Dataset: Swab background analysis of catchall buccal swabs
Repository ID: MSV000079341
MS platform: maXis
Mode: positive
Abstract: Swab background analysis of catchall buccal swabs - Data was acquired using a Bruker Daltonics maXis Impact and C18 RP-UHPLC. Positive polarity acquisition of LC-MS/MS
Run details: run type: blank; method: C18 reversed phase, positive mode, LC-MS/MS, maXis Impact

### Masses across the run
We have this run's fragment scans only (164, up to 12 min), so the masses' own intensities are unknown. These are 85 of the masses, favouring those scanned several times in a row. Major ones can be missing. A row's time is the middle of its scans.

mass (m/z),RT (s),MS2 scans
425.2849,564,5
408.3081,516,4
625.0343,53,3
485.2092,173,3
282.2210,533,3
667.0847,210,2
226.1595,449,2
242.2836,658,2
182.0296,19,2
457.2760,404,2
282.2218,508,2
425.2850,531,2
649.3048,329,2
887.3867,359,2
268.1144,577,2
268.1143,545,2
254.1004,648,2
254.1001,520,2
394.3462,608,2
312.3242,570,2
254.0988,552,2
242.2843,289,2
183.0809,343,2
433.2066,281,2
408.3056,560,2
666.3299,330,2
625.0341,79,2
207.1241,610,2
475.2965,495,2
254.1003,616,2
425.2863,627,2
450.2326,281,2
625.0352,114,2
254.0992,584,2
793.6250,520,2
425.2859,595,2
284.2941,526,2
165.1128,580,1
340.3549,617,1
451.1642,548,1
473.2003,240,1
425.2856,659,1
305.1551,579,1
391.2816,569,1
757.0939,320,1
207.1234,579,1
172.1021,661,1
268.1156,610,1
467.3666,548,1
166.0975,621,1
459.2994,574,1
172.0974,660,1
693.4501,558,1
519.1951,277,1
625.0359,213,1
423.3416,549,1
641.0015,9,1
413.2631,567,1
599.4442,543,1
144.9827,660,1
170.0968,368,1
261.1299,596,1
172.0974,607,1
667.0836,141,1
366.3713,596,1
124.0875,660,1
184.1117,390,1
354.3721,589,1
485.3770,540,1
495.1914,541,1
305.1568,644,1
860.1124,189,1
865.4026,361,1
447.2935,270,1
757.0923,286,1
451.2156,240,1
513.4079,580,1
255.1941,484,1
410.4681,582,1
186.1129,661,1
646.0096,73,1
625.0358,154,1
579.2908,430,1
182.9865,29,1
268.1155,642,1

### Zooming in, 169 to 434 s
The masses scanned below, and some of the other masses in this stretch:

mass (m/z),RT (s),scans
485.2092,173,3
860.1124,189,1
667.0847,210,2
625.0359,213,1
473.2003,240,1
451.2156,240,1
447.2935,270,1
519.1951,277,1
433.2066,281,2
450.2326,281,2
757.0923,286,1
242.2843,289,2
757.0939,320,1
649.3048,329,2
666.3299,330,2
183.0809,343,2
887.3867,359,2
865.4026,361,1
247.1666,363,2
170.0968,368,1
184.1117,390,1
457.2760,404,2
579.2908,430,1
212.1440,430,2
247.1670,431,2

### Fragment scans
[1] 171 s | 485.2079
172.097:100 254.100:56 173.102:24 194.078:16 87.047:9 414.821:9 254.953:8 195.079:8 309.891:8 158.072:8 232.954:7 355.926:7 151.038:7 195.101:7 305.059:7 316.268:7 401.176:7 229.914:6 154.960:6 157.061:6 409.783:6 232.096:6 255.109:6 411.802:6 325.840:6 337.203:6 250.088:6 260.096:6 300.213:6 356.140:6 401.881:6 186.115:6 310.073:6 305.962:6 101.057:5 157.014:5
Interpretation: Tentative composition C20H34N2NaO10+. A better scan would help confirm this.
Peaks:
  154.960: C3NaO6+
  157.014: C6H5O5+
  172.097: C8H14NO3+
  194.078: C8H13NNaO3+
  260.096: C7H18NO9+
  300.213: C14H31NNaO4+
  310.073: C8H17NNaO10+
  401.176: C17H30NaO9+

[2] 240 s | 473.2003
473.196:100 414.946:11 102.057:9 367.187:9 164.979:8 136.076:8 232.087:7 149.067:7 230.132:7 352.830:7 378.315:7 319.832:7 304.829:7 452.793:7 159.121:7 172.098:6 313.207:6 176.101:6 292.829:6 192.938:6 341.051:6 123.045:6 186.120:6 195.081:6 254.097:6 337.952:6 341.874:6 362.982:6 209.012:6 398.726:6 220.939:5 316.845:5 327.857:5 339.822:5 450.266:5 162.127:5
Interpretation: Tentative composition C20H34NaO11+. Another ion of the same compound would help confirm this.

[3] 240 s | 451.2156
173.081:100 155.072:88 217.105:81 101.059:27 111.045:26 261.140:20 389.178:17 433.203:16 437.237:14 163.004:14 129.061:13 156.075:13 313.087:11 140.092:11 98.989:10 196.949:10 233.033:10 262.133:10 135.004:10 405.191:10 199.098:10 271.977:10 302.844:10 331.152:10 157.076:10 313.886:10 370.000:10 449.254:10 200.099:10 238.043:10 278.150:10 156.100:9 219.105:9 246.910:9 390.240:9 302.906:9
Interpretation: Tentative composition C20H35O11+.
Peaks:
  101.059: C5H9O2+
  111.045: C6H7O2+
  155.072: C8H11O3+
  173.081: C8H13O4+
  199.098: C10H15O4+
  217.105: C10H17O5+
  331.152: C19H23O5+
  389.178: C18H29O9+
  433.203: C20H33O10+

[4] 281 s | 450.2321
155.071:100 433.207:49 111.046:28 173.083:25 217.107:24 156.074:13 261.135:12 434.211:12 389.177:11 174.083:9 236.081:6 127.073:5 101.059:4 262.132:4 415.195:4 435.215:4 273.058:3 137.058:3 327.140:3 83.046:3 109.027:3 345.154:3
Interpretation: Likely 1,4,7,14,17,20-hexaoxacyclohexacosane-8,13,21,26-tetrone, O=C1CCCCC(=O)OCCOCCOC(=O)CCCCC(=O)OCCOCCO1 (C20H32O10, [M+NH4]+). Class: Carboxylic acids and derivatives.
Peaks:
  101.059: C5H9O2+
  111.046: C6H7O2+
  155.071: C8H11O3+
  173.083: C8H13O4+
  217.107: C10H17O5+
  261.135: C12H21O6+
  262.132: C11H20NO6+
  389.177: C18H29O9+
  433.207: C20H33O10+
Ranked candidates for C20H32O10 [M+NH4]+:
  1,4,7,14,17,20-hexaoxacyclohexacosane-8,13,21,26-tetrone, O=C1CCCCC(=O)OCCOCCOC(=O)CCCCC(=O)OCCOCCO1 0.72
  not listed 0.28

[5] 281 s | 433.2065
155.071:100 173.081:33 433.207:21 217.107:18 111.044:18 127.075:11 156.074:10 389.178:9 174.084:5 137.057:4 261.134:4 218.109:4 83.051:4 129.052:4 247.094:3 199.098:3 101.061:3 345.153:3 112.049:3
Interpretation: Appears at about the same time as scan 4, and the two masses fit one molecule, C20H32O10, as [M+NH4]+ there and [M+H]+ here. Tentatively 1,4,7,14,17,20-hexaoxacyclohexacosane-8,13,21,26-tetrone, O=C1CCCCC(=O)OCCOCCOC(=O)CCCCC(=O)OCCOCCO1 or a related isomer (C20H32O10, [M+H]+). Class: Carboxylic acids and derivatives.
Peaks:
  111.044: C6H7O2+
  127.075: C7H11O2+
  155.071: C8H11O3+
  173.081: C8H13O4+
  217.107: C10H17O5+
  389.178: C18H29O9+
  433.207: C20H33O10+ (precursor)
Ranked candidates for C20H32O10 [M+H]+:
  1,4,7,14,17,20-hexaoxacyclohexacosane-8,13,21,26-tetrone, O=C1CCCCC(=O)OCCOCCOC(=O)CCCCC(=O)OCCOCCO1 0.38
  not listed 0.62

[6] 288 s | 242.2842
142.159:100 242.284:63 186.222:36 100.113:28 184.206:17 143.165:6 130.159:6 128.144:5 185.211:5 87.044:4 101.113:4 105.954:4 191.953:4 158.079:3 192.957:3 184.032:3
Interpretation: Tentatively Tetrabutylammonium, CCCC[N+](CCCC)(CCCC)CCCC (C16H36N, [M]+).
Peaks:
  100.113: C6H14N+
  128.144: C8H18N+
  130.159: C8H20N+
  142.159: C9H20N+
  184.206: C12H26N+
  186.222: C12H28N+
  242.284: C16H36N+ (precursor)
Ranked candidates for C16H36N [M]+:
  Tetrabutylammonium, CCCC[N+](CCCC)(CCCC)CCCC 0.53
  not listed 0.47

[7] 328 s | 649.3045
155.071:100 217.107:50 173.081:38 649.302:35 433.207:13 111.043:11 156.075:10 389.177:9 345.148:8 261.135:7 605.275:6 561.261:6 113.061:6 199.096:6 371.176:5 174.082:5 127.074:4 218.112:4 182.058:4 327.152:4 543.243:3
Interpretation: Tentative composition C30H49O15+.
Peaks:
  111.043: C6H7O2+
  113.061: C6H9O2+
  155.071: C8H11O3+
  173.081: C8H13O4+
  199.096: C10H15O4+
  217.107: C10H17O5+
  261.135: C12H21O6+
  345.148: C23H21O3+
  389.177: C18H29O9+
  433.207: C20H33O10+
  561.261: C26H41O13+
  605.275: C28H45O14+
  649.302: C30H49O15+ (precursor)
Ranked candidates for C30H48O15 [M+H]+:
  O=C1CCCCC(=O)OCCOCCOC(=O)CCCCC(=O)OCCOCCOC(=O)CCCCC(=O)OCCOCCO1 (in silico) 0.22
  not listed 0.78

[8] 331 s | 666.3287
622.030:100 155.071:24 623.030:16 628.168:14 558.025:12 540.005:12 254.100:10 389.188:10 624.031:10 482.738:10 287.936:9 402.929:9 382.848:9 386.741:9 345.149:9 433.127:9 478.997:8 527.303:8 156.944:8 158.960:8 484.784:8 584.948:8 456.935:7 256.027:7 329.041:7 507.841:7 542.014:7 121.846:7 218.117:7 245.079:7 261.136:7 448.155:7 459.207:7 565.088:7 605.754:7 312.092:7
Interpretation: Tentative composition C30H52NO15+. A better scan would help confirm this. Much of the strong signal is not assigned to this ion.

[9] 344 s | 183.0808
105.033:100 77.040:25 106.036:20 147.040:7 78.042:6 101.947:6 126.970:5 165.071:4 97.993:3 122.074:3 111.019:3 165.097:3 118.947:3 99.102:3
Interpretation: Tentatively Benzophenone, O=C(c1ccccc1)c1ccccc1 (C13H10O, [M+H]+). A better scan would help confirm this.
Peaks:
  77.040: C6H5+
  105.033: C7H5O+
  165.071: C13H9+
Ranked candidates for C13H10O [M+H]+:
  Benzophenone, O=C(c1ccccc1)c1ccccc1 0.53
  not listed 0.47

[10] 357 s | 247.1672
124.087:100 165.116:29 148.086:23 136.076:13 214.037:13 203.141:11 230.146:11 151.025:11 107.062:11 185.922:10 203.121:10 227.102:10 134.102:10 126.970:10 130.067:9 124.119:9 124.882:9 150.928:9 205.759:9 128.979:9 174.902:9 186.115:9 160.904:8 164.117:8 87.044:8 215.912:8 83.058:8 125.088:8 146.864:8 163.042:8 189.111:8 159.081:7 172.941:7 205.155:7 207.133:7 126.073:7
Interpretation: Tentative composition C12H19N6+. A better scan would help confirm this.
Peaks:
  107.062: C6H7N2+
  124.087: C6H10N3+
  130.067: C9H8N+
  148.086: C8H10N3+
  164.117: C9H14N3+
  165.116: C8H13N4+
  207.133: C9H15N6+

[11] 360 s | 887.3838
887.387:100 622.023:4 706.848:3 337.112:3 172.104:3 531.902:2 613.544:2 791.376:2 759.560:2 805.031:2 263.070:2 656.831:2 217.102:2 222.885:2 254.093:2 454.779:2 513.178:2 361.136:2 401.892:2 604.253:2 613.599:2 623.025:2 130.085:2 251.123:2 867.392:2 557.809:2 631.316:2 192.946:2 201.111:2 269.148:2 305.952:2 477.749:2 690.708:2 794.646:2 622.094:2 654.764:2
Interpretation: Tentative composition C40H64NaO20+. Another ion of the same compound would help confirm this.

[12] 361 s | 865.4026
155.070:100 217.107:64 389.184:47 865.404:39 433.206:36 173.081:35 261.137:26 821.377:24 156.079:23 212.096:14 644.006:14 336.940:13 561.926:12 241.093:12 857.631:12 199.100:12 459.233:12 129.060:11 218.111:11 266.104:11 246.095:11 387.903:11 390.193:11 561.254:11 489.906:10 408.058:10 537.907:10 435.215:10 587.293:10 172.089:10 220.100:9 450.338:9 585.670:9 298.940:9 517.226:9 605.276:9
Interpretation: Ion C40H65O20+, likely [M+H]+ of C40H64O20; structure open. A better scan would help confirm this.
Peaks:
  155.070: C8H11O3+
  173.081: C8H13O4+
  217.107: C10H17O5+
  241.093: C8H17O8+
  389.184: C18H29O9+
  517.226: C24H37O12+
  561.254: C26H41O13+
  587.293: C25H47O15+
  605.276: C28H45O14+
  821.377: C38H61O19+
  865.404: C40H65O20+ (precursor)
Ranked candidates for C40H64O20 [M+H]+:
  O=C1CCCCC(=O)OCCOCCOC(=O)CCCCC(=O)OCCOCCOC(=O)CCCCC(=O)OCCOCCOC(=O)CCCCC(=O)OCCOCCO1 (in silico) 0.15
  not listed 0.85

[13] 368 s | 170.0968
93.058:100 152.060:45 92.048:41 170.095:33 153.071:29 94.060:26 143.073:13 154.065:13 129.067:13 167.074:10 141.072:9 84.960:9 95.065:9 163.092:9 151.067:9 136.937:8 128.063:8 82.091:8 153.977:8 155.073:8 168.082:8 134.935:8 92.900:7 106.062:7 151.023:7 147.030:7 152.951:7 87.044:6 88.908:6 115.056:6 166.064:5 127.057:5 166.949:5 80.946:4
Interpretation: Ion formula C12H12N+; adduct and structure open. A better scan would help confirm this.
Peaks:
  115.056: C9H7+
  153.071: C12H9+
  154.065: C11H8N+
  170.095: C12H12N+ (precursor)

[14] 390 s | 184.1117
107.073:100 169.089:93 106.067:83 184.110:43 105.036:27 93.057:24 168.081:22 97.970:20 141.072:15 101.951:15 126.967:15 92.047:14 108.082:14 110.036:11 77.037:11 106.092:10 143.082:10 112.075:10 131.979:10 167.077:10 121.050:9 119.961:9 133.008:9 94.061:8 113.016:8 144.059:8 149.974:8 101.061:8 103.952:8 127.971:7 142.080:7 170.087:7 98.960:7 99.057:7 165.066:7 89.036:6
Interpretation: Ion C13H14N+, likely [M+H]+ of C13H13N; structure open.
Peaks:
  77.037: C6H5+
  106.067: C7H8N+
  108.082: C7H10N+
  168.081: C12H10N+
Ranked candidates:
  3-Methyl-N-phenylaniline, Cc1cccc(Nc2ccccc2)c1 as [M+H]+ 0.43
  4-methyl-N-phenylaniline, Cc1ccc(Nc2ccccc2)cc1 as [M+H]+ 0.20
  3,5-dimethyl-1-phenylpyridin-1-ium, Cc1cc(C)c[n+](-c2ccccc2)c1 as [M]+ 0.05
  not listed 0.32

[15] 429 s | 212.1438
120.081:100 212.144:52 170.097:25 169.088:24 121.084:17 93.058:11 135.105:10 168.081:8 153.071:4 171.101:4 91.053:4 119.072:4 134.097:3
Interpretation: Tentatively N-phenyl-4-propan-2-ylaniline, CC(C)c1ccc(Nc2ccccc2)cc1 (C15H17N, [M+H]+). Class: Benzene and substituted derivatives.
Peaks:
  91.053: C7H7+
  120.081: C8H10N+
  153.071: C12H9+
  168.081: C12H10N+
  170.097: C12H12N+
  212.144: C15H18N+ (precursor)
Ranked candidates for C15H17N [M+H]+:
  N-phenyl-4-propan-2-ylaniline, CC(C)c1ccc(Nc2ccccc2)cc1 0.66
  not listed 0.34

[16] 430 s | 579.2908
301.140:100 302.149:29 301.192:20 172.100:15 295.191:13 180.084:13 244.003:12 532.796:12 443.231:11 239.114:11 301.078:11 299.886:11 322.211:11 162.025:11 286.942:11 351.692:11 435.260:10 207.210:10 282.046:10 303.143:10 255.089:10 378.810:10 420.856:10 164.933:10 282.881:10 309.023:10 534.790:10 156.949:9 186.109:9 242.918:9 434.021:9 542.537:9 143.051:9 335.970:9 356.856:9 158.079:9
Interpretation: Tentative composition C32H44NaO8+. Another ion of the same compound would help confirm this.
Peaks:
  143.051: C10H7O+
  239.114: C9H19O7+
  255.089: C12H15O6+
  301.140: C16H22NaO4+

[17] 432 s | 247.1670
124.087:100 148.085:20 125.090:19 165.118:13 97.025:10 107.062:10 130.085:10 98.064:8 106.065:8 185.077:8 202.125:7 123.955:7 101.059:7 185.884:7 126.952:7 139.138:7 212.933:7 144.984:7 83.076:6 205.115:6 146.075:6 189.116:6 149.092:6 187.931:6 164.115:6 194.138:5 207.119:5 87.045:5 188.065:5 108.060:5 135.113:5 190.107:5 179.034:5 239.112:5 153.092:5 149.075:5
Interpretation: Tentative composition C12H19N6+. A better scan would help confirm this.
Peaks:
  106.065: C7H8N+
  107.062: C6H7N2+
  124.087: C6H10N3+
  148.085: C8H10N3+
  190.107: C9H12N5+
  194.138: C9H16N5+

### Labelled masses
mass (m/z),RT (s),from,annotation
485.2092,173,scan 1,tentatively C20H34N2NaO10+
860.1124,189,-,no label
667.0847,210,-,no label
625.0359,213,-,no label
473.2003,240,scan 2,tentatively C20H34NaO11+
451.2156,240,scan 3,tentatively C20H35O11+
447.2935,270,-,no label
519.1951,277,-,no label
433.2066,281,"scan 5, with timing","probably [M+H]+ of the molecule that gives 450.2326 (C20H32O10), usually a lab contaminant"
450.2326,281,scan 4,"likely 1,4,7,14,17,20-hexaoxacyclohexacosane-8,13,21,26-tetrone, C20H32O10 [M+NH4]+, usually a lab contaminant"
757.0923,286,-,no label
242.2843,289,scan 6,"tentatively Tetrabutylammonium, C16H36N [M]+, usually a lab contaminant"
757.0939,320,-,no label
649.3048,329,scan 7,tentatively C30H49O15+
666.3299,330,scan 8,tentatively C30H52NO15+ (the spectrum may be mixed)
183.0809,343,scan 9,"tentatively Benzophenone, C13H10O [M+H]+, usually a lab contaminant"
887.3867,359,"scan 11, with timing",probably [M+Na]+ of the molecule that gives 865.4026 (C40H64O20)
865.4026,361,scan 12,probably C40H64O20 [M+H]+
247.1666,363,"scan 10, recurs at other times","tentatively C12H19N6+ (perhaps background, or a peak's tail)"
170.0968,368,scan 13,probably C12H12N+
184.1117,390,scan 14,probably C13H13N [M+H]+
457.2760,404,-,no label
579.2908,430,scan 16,tentatively C32H44NaO8+
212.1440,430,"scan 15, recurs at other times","tentatively N-phenyl-4-propan-2-ylaniline, C15H17N [M+H]+, usually a lab contaminant (perhaps background, or a peak's tail)"
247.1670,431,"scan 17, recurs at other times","tentatively C12H19N6+ (perhaps background, or a peak's tail)"

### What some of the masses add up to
- At 281 s, 2 masses probably come from one molecule, likely 1,4,7,14,17,20-hexaoxacyclohexacosane-8,13,21,26-tetrone (C20H32O10), usually a lab contaminant: 450.2326 [M+NH4]+ and 433.2066 [M+H]+.
- At 361 s, 2 masses probably come from one molecule, C40H64O20: 865.4026 [M+H]+ and 887.3867 [M+Na]+.